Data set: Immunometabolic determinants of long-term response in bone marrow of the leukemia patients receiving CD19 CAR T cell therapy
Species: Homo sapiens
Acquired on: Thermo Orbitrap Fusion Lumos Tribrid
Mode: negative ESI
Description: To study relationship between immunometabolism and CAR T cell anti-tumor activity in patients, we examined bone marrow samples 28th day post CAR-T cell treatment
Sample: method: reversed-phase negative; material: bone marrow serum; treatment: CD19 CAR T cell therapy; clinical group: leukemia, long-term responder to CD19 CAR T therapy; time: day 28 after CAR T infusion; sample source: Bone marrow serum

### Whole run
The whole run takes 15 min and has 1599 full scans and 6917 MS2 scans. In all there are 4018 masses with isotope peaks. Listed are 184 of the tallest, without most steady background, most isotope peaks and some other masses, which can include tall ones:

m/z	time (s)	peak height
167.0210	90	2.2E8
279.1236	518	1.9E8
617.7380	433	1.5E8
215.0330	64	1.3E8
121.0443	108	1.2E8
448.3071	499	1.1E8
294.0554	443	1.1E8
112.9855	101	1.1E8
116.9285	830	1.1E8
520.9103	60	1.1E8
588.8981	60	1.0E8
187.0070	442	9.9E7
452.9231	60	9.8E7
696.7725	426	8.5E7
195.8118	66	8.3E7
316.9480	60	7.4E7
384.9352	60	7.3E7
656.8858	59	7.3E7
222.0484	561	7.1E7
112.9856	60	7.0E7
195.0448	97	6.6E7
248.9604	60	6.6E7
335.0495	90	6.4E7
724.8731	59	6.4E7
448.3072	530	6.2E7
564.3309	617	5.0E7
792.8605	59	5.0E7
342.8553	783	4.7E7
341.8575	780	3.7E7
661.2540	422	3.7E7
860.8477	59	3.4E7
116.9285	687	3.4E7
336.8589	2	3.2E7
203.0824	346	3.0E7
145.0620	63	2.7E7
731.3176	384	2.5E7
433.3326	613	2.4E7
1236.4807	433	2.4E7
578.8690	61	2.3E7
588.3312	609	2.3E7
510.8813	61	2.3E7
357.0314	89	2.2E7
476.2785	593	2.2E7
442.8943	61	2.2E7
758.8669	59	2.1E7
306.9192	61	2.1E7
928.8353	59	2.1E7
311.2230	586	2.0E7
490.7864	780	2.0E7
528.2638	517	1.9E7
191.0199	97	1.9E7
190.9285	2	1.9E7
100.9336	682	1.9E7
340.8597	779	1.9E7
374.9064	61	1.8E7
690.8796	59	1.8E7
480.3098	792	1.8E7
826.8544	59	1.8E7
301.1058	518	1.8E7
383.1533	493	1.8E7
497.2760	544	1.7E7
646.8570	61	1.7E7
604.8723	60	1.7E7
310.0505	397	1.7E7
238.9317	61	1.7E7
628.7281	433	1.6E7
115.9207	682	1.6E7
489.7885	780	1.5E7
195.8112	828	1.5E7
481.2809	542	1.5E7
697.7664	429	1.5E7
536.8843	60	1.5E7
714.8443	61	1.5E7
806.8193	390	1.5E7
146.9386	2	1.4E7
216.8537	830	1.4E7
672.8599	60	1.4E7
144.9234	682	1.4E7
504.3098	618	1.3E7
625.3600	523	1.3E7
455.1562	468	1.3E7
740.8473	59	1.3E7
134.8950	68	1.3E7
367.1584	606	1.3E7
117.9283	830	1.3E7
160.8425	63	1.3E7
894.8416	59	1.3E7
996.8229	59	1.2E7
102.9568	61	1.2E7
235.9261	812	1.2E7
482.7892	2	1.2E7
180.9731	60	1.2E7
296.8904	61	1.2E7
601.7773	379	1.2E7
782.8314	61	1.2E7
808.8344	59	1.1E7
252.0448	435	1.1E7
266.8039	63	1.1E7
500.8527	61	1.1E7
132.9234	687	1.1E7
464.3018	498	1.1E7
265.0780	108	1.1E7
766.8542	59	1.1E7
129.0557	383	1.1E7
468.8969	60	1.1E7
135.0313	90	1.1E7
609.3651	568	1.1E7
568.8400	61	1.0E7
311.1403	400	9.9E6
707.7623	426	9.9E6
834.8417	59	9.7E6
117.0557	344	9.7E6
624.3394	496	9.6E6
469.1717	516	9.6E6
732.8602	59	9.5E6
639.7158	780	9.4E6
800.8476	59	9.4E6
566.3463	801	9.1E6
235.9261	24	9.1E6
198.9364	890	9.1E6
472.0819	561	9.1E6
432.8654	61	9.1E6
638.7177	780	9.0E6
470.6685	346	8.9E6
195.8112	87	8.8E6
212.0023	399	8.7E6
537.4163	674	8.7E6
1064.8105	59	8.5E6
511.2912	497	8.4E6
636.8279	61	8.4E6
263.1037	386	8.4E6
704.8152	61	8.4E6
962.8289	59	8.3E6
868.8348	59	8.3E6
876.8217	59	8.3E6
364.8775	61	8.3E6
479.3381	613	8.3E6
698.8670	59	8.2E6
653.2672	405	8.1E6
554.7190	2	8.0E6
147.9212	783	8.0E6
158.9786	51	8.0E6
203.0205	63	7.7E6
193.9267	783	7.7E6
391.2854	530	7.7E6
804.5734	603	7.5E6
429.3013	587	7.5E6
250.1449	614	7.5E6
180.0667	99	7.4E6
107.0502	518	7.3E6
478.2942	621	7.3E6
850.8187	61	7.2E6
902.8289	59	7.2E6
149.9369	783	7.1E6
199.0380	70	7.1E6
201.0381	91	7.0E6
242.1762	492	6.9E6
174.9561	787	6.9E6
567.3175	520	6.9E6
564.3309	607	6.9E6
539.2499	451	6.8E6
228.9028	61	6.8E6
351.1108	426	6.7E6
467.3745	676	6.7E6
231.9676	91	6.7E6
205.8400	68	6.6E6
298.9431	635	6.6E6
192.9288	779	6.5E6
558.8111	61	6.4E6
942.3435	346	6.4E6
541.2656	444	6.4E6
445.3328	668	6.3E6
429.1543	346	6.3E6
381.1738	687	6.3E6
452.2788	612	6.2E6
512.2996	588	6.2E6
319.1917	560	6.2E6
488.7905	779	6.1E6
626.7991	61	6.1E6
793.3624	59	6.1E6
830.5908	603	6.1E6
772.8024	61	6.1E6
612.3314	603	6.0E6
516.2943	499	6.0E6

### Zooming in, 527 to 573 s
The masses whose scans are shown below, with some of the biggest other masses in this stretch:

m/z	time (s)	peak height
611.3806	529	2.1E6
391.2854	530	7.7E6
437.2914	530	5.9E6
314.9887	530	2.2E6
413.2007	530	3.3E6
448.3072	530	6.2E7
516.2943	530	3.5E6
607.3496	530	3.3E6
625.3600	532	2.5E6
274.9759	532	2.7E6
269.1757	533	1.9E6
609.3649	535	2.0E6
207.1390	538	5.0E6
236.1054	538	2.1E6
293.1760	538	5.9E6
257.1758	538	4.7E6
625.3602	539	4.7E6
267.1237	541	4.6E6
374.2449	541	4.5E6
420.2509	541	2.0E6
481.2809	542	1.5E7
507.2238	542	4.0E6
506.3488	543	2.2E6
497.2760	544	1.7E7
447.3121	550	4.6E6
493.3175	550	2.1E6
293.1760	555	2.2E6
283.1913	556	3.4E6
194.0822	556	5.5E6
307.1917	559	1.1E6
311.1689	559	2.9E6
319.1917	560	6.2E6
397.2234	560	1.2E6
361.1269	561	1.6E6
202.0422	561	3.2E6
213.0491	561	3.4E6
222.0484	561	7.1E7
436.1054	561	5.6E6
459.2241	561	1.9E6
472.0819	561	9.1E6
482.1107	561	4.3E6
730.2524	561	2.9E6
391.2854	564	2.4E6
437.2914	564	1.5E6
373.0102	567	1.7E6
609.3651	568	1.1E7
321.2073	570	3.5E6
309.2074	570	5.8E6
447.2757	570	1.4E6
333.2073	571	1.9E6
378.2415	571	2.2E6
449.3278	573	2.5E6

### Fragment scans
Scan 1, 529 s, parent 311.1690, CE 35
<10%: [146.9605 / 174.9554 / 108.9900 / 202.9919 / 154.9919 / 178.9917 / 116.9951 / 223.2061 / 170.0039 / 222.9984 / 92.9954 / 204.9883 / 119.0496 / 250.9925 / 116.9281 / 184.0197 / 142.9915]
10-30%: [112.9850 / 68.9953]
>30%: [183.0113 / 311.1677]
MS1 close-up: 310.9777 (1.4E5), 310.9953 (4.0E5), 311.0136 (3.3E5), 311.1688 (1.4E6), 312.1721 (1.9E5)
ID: C17H27O3S-; most likely C17H28O3S as [M-H]-. No structure assigned. Likely class: Benzene and substituted derivatives.
Annotated peaks:
  183.0113: C8H7O3S- loss of C9H20
  311.1677: C17H27O3S- (precursor)
Candidates for C17H28O3S [M-H]-, with the chance of each:
  4-undecylbenzenesulfonic acid, CCCCCCCCCCCc1ccc(S(=O)(=O)O)cc1 (21%)
  4-undecan-3-ylbenzenesulfonic acid, CCCCCCCCC(CC)c1ccc(S(=O)(=O)O)cc1 (3%)
  C11-LAS, CCCCCCC(CCCC)c1ccc(S(=O)(=O)O)cc1 (3%)
  something else (73%)

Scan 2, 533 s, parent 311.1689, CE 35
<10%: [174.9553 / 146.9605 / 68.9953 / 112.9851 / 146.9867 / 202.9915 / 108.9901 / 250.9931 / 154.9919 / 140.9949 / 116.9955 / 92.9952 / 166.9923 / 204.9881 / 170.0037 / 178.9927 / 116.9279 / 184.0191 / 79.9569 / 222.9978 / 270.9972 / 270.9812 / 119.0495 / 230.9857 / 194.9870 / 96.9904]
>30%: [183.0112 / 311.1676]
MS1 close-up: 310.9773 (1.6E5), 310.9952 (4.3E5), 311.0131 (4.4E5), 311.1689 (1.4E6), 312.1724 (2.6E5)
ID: C17H27O3S-; most likely C17H28O3S as [M-H]-. No structure assigned. A better scan would help confirm this.
Annotated peaks:
  183.0112: C8H7O3S- loss of C9H20
  311.1676: C17H27O3S- (precursor)
Candidates for C17H28O3S [M-H]-, with the chance of each:
  4-undecylbenzenesulfonic acid, CCCCCCCCCCCc1ccc(S(=O)(=O)O)cc1 (13%)
  something else (87%)

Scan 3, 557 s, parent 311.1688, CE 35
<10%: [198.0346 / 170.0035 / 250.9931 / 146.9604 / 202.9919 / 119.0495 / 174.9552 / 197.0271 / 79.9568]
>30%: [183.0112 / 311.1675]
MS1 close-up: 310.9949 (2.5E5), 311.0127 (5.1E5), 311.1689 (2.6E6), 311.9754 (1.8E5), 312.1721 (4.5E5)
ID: C17H27O3S-; most likely C17H28O3S as [M-H]-. No structure assigned. Likely class: Benzene and substituted derivatives.
Annotated peaks:
  183.0112: C8H7O3S- loss of C9H20
  311.1675: C17H27O3S- (precursor)
Candidates for C17H28O3S [M-H]-, with the chance of each:
  4-undecan-3-ylbenzenesulfonic acid, CCCCCCCCC(CC)c1ccc(S(=O)(=O)O)cc1 (13%)
  4-undecan-6-ylbenzenesulfonic acid, CCCCCC(CCCCC)c1ccc(S(=O)(=O)O)cc1 (11%)
  C11-LAS, CCCCCCC(CCCC)c1ccc(S(=O)(=O)O)cc1 (7%)
  4-undecan-2-ylbenzenesulfonic acid, CCCCCCCCCC(C)c1ccc(S(=O)(=O)O)cc1 (7%)
  something else (62%)

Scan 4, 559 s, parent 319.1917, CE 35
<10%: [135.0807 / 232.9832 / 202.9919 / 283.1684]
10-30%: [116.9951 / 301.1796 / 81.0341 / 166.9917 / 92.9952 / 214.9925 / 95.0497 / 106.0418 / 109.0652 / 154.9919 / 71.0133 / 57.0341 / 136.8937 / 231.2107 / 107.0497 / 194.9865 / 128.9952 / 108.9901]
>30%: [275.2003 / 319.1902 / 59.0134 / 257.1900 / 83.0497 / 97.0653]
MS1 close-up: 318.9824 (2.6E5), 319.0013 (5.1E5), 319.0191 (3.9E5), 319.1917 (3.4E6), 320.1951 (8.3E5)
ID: C19H27O4-; most likely C19H28O4 as [M-H]-. No structure assigned.
Annotated peaks:
  57.0341: C3H5O-
  59.0134: C2H3O2-
  71.0133: C3H3O2-
  81.0341: C5H5O-
  83.0497: C5H7O-
  95.0497: C6H7O-
  97.0653: C6H9O-
  106.0418: C7H6O-•
  107.0497: C7H7O-
  109.0652: C7H9O-
  135.0807: C9H11O- loss of C10H16O3
  231.2107: C17H27- loss of C2O4
  257.1900: C18H25O- loss of CH2O3
  275.2003: C18H27O2- loss of CO2
  283.1684: C19H23O2- loss of 2 H2O
  301.1796: C19H25O3- loss of H2O
  319.1902: C19H27O4- (precursor)

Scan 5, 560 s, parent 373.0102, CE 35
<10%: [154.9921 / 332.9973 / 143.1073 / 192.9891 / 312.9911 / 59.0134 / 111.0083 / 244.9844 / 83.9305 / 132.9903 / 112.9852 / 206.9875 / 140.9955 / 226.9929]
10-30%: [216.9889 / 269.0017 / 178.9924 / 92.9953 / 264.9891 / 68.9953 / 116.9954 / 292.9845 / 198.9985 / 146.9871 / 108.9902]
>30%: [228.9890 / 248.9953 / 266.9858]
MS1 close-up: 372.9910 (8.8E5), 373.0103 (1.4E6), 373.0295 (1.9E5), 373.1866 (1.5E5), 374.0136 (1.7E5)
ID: Tentative formulas, best first: C16H9ClF3O5- 0.19. The spectrum may be mixed.

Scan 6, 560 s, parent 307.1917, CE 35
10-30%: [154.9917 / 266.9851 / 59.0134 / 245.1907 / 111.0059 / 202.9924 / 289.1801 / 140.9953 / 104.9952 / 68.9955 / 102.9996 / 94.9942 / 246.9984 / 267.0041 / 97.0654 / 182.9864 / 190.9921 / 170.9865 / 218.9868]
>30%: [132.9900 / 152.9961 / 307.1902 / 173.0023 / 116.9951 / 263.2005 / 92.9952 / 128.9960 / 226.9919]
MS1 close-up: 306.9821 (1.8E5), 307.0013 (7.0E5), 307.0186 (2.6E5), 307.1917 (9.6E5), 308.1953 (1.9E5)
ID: C18H27O4-; most likely C18H28O4 as [M-H]-. No structure assigned. Much of the strong signal is not assigned to this ion. The spectrum may be mixed.

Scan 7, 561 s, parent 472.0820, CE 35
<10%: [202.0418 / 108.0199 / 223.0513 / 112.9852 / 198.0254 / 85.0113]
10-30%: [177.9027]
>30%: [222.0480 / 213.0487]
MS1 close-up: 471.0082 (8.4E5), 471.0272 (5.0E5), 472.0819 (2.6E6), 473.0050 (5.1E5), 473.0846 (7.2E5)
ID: Ion formula probably C22H17ClF2N5OS-. Likely class: Benzene and substituted derivatives.
Annotated peaks:
  108.0199: C4H2N3O-

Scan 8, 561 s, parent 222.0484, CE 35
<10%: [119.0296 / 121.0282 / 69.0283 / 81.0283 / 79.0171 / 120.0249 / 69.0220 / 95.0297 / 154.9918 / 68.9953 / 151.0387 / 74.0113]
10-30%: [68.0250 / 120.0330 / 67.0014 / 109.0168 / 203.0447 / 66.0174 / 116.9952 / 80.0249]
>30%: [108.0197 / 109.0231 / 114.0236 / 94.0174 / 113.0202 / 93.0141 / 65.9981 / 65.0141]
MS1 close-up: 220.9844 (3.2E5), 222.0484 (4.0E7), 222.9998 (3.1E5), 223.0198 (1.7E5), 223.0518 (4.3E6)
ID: C10H6F2N3O-; most likely C10H7F2N3O as [M-H]-. No structure assigned.
Annotated peaks:
  65.0141: C3HN2- loss of C7H5F2NO
  65.9981: C3NO- loss of C7H6F2N2
  80.0249: C3H2N3- loss of C7H4F2O
  94.0174: C4H2N2O-•
  108.0197: C4H2N3O- loss of C6H4F2
  113.0202: C6H3F2- loss of C4H3N3O
  114.0236: C4H3FN2O-•
  119.0296: C8H4F- loss of C2H2FN3O
  120.0330: C6H4N2O-•
Candidates for C10H7F2N3O [M-H]-, with the chance of each:
  1-(2,4-difluorophenyl)-2-(1,2,4-triazol-1-yl)ethanone, O=C(Cn1cncn1)c1ccc(F)cc1F (26%)
  something else (74%)

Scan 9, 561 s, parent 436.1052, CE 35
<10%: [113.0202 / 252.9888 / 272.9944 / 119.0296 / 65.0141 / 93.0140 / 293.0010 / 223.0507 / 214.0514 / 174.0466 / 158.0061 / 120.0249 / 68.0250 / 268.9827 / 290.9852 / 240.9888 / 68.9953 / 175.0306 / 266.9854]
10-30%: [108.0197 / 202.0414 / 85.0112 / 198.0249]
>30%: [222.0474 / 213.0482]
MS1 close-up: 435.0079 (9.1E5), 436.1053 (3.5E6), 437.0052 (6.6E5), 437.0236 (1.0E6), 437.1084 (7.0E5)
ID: Appears at about the same time as scan 7, and the two masses fit one molecule, C22H17F2N5OS, as [M+Cl]- there and [M-H]- here. That would make the ion C22H16F2N5OS-.
Annotated peaks:
  85.0112: C4H5S-
  108.0197: C4H2N3O-
  113.0202: C6H3F2-
  119.0296: C8H4F-
  202.0414: C10H5FN3O-
  222.0474: C10H6F2N3O-

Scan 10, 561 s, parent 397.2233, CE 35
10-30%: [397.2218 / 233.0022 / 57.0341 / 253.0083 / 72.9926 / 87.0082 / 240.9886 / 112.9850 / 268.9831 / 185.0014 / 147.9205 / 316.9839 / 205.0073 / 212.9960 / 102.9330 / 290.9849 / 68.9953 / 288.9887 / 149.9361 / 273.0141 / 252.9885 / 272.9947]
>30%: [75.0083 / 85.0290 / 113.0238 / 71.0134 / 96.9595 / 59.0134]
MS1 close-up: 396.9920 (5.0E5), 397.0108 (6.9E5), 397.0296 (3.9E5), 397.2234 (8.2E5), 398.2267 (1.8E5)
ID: C21H33O7-; most likely C21H34O7 as [M-H]-. No structure assigned.
Annotated peaks:
  57.0341: C3H5O-
  59.0134: C2H3O2-
  71.0134: C3H3O2-
  72.9926: C2HO3-
  75.0083: C2H3O3-
  85.0290: C4H5O2-
  87.0082: C3H3O3-
  113.0238: C5H5O3-
  397.2218: C21H33O7- (precursor)
Candidates for C21H34O7 [M-H]-, with the chance of each:
  CC1=CC(OC2OC(C(=O)O)C(O)C(O)C2O)C2C(C)CCC(C(C)C)C2C1 (16%)
  CC(C)=CCCC(C)=CCCC(C)=CCOC1OC(C(=O)O)C(O)C(O)C1O (8%)
  something else (76%)

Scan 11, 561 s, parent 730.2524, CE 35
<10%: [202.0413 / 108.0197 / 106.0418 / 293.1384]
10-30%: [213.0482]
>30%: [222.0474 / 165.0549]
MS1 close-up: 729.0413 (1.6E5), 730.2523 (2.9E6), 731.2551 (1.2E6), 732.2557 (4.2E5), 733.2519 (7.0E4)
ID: Not annotated.

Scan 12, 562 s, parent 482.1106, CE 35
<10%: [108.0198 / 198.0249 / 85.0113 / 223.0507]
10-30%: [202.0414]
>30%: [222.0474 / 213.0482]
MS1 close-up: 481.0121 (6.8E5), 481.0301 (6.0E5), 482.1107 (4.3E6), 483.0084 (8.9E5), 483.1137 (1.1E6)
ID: Appears at about the same time as scan 7, and together they fit one molecule, C22H17F2N5OS, as [M+Cl]- there and [M+HCOO]- here. So this ion is probably C23H18F2N5O3S-.
Annotated peaks:
  108.0198: C4H2N3O-

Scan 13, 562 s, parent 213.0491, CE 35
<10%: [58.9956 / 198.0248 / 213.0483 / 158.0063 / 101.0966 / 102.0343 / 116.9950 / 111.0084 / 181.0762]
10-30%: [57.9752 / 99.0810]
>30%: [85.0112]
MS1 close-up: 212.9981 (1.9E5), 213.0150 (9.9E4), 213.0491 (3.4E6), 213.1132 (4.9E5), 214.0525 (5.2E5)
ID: Comes out with scan 7, whose fragments include this mass, so it may be a piece formed before the scan. Going by this scan only: Ion formula C12H9N2S-; adduct and structure open.
Annotated peaks:
  57.9752: CNS- loss of C11H9N
  58.9956: C2H3S- loss of C10H6N2
  85.0112: C4H5S- loss of C8H4N2
  102.0343: C7H4N- loss of C5H5NS
  213.0483: C12H9N2S- (precursor)

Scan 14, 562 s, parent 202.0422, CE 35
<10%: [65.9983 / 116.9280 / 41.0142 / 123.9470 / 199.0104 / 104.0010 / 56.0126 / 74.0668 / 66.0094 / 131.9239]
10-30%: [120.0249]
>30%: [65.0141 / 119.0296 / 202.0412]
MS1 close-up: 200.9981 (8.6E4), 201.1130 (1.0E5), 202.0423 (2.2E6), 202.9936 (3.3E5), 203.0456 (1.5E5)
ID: C10H5FN3O-; most likely C10H6FN3O as [M-H]-. No structure assigned.
Annotated peaks:
  65.0141: C3HN2- loss of C7H4FNO
  65.9983: C3NO- loss of C7H5FN2
  119.0296: C8H4F- loss of C2HN3O
  120.0249: C7H3FN- loss of C3H2N2O
  202.0412: C10H5FN3O- (precursor)

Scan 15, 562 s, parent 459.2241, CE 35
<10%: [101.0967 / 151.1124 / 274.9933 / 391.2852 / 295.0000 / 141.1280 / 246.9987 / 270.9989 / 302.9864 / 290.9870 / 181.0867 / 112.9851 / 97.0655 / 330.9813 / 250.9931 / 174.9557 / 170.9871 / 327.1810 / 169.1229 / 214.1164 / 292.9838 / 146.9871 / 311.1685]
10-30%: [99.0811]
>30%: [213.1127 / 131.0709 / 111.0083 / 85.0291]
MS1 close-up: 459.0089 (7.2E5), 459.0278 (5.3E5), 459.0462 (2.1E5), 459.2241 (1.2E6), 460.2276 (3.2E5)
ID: Ion formula probably C22H35O10-. The spectrum may be mixed.
Annotated peaks:
  85.0291: C4H5O2-
  99.0811: C6H11O-
  101.0967: C6H13O-
  111.0083: C5H3O3-
  131.0709: C6H11O3-
  151.1124: C10H15O-
  213.1127: C11H17O4-

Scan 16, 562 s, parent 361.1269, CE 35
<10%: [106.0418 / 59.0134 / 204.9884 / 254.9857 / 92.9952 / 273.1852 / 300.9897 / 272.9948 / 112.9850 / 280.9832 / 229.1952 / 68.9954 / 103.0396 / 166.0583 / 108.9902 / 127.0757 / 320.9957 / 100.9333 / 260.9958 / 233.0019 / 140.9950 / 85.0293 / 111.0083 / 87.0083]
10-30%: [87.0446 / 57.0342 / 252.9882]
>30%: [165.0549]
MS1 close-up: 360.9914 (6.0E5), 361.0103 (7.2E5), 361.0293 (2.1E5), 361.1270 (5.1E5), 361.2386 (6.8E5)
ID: No annotation. The spectrum may be mixed.

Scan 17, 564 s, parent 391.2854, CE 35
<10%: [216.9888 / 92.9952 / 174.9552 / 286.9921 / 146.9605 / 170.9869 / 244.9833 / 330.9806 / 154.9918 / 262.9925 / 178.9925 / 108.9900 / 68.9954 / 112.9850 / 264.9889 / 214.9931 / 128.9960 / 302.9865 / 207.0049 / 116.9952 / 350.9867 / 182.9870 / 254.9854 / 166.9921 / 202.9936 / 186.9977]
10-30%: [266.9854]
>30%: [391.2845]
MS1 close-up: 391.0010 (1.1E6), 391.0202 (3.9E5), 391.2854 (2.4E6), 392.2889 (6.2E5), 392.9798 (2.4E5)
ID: Ion formula probably C24H39O4-.

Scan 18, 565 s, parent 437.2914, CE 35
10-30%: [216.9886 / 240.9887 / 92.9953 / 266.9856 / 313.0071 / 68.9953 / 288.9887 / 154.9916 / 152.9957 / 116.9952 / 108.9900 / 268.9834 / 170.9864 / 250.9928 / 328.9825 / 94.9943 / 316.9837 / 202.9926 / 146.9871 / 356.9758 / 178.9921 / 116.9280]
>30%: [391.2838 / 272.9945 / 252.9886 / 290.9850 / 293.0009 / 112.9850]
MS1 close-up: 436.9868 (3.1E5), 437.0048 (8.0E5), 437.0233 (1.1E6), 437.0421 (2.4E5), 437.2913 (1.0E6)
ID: Ion formula probably C25H41O6-. Much of the strong signal is not assigned to this ion. The spectrum may be mixed.

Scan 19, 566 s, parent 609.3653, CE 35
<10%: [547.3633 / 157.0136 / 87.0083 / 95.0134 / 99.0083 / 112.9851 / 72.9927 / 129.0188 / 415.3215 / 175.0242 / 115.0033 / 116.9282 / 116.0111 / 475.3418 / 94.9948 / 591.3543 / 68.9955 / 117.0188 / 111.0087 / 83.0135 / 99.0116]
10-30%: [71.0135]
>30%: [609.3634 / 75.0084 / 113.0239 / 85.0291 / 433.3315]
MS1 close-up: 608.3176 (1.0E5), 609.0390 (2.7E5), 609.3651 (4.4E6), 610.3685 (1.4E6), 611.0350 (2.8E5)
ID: C33H53O10-; most likely C33H54O10 as [M-H]-. No structure assigned. Likely class: Steroids and steroid derivatives.
Annotated peaks:
  71.0135: C3H3O2-
  72.9927: C2HO3-
  75.0084: C2H3O3-
  85.0291: C4H5O2-
  87.0083: C3H3O3-
  95.0134: C5H3O2-
  99.0083: C4H3O3-
  113.0239: C5H5O3-
  115.0033: C4H3O4-
  129.0188: C5H5O4-
  157.0136: C6H5O5-
  175.0242: C6H7O6-
  609.3634: C33H53O10- (precursor)
Candidates for C33H54O10 [M-H]-, with the chance of each:
  CCC1C(O)C2C3CCC(C(C)CCC(=O)O)C3(C)CCC2C2(C)CCC(OC3OC(C(=O)O)C(O)C(O)C3O)CC12C (19%)
  CC(CCCC(C)C1CCC2C3C(O)CC4CC(OC5OC(C(=O)O)C(O)C(O)C5O)CCC4(C)C3CCC12C)C(=O)O (in silico) (5%)
  something else (76%)

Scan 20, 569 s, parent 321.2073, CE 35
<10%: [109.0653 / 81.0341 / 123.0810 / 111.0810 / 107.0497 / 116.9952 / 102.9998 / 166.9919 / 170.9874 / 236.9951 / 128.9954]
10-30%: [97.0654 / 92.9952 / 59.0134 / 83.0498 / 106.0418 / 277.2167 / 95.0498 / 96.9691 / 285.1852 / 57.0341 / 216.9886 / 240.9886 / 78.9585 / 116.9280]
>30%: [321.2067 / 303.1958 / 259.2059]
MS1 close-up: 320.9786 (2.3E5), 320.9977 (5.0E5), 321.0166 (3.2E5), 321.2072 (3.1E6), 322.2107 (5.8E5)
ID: Likely the lipid FA 19:4;O2 (C19H30O4, [M-H]-).
Annotated peaks:
  57.0341: C3H5O-
  59.0134: C2H3O2-
  81.0341: C5H5O-
  83.0498: C5H7O-
  95.0498: C6H7O-
  97.0654: C6H9O-
  106.0418: C7H6O-•
  107.0497: C7H7O-
  109.0653: C7H9O-
  111.0810: C7H11O-
  123.0810: C8H11O- loss of C11H18O3
  259.2059: C18H27O- loss of CH2O3
  277.2167: C18H29O2- loss of CO2
  285.1852: C19H25O2- loss of 2 H2O
  303.1958: C19H27O3- loss of H2O
  321.2067: C19H29O4- (precursor)

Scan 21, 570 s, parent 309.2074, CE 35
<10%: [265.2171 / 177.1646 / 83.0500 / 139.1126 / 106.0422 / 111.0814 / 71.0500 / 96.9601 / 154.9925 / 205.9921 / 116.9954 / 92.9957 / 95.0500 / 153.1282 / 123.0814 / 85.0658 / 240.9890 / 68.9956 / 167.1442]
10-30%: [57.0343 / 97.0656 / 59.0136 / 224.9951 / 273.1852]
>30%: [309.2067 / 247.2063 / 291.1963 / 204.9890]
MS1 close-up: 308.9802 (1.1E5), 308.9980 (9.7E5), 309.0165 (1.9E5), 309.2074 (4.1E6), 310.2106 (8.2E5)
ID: C18H29O4-; most likely C18H30O4 as [M-H]-. No structure assigned. Likely class: Fatty Acyls.
Annotated peaks:
  57.0343: C3H5O-
  59.0136: C2H3O2-
  71.0500: C4H7O-
  83.0500: C5H7O-
  85.0658: C5H9O-
  95.0500: C6H7O-
  97.0656: C6H9O-
  111.0814: C7H11O- loss of C11H18O3
  123.0814: C8H11O- loss of C10H18O3
  139.1126: C9H15O- loss of C9H14O3
  153.1282: C10H17O- loss of C8H12O3
  177.1646: C13H21- loss of C5H8O4
  247.2063: C17H27O- loss of CH2O3
  273.1852: C18H25O2- loss of 2 H2O
  309.2067: C18H29O4- (precursor)

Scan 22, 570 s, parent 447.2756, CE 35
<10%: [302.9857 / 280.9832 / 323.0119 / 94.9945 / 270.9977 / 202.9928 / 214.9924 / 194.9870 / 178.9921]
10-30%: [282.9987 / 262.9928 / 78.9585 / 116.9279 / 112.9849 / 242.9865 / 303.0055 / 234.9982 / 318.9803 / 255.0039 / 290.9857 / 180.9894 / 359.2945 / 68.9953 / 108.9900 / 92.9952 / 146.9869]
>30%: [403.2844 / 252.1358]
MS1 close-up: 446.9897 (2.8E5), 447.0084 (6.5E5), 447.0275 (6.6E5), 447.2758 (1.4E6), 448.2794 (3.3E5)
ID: C26H39O6-; most likely C26H40O6 as [M-H]-. No structure assigned. Much of the strong signal is not assigned to this ion. The spectrum may be mixed.

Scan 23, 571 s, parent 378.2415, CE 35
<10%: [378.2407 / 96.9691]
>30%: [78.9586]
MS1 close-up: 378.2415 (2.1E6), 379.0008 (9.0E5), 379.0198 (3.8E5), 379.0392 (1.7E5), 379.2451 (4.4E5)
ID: A weak lead: SPBP 18:1;O2, C18H38NO5P, [M-H]-.
Annotated peaks:
  78.9586: O3P-
  378.2407: C18H37NO5P- (precursor)

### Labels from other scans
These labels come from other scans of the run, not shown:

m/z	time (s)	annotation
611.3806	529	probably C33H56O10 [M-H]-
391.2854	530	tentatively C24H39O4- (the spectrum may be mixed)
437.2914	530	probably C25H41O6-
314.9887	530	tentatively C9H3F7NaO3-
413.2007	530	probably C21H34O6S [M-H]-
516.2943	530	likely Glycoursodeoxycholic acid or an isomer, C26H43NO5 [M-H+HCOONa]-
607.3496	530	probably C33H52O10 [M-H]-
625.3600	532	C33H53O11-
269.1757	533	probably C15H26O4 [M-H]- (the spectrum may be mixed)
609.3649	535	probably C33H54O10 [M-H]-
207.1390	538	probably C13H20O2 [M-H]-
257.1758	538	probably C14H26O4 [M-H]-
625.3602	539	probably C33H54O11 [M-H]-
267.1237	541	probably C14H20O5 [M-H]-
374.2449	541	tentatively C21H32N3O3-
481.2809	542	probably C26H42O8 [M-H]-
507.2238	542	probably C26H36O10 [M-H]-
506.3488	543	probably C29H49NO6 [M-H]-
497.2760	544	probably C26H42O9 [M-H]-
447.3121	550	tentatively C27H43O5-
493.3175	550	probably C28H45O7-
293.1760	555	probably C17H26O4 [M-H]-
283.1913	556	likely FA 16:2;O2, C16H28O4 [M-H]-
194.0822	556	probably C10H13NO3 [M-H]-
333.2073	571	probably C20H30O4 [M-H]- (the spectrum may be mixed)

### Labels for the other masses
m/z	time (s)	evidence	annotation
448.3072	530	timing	probably [M-H]- of the molecule that gives 516.2943 (likely Glycoursodeoxycholic acid or an isomer)
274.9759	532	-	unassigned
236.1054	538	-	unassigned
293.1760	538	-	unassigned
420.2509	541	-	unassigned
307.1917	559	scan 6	probably C18H28O4 [M-H]- (the spectrum may be mixed)
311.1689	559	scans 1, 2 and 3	probably C17H28O3S [M-H]-
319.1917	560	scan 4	probably C19H28O4 [M-H]-
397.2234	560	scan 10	probably C21H34O7 [M-H]-
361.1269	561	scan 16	unassigned
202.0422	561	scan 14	probably C10H6FN3O [M-H]-
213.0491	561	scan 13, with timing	C12H9N2S-, probably an in-source fragment of the molecule that gives 472.0819 (tentatively C22H17F2N5OS)
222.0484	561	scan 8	probably C10H7F2N3O [M-H]-
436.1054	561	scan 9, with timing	probably [M-H]- of the molecule that gives 472.0819 (tentatively C22H17F2N5OS)
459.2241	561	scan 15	tentatively C22H35O10- (the spectrum may be mixed)
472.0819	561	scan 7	tentatively C22H17ClF2N5OS-, which with 436.1054, 482.1107 and 213.0491 fits [M+Cl]- of C22H17F2N5OS
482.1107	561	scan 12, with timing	probably [M+HCOO]- of the molecule that gives 472.0819 (tentatively C22H17F2N5OS)
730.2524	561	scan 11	unassigned
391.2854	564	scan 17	tentatively C24H39O4-
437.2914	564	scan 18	tentatively C25H41O6- (the spectrum may be mixed)
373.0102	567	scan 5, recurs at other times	unassigned (perhaps background, or a peak's tail)
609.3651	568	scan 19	probably C33H54O10 [M-H]-
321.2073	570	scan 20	likely FA 19:4;O2, C19H30O4 [M-H]-
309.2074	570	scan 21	probably C18H30O4 [M-H]-
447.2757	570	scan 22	probably C26H40O6 [M-H]- (the spectrum may be mixed)
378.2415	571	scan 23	tentatively SPBP 18:1;O2, C18H38NO5P [M-H]-
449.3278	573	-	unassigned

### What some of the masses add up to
- At 530 s, 2 masses probably come from one molecule, likely Glycoursodeoxycholic acid or an isomer (C26H43NO5): 516.2943 [M-H+HCOONa]- and 448.3072 [M-H]-.
- At 561 s, 4 masses probably come from one molecule, C22H17F2N5OS: 472.0819 [M+Cl]-, 436.1054 [M-H]-, 482.1107 [M+HCOO]- and 213.0491 fragment.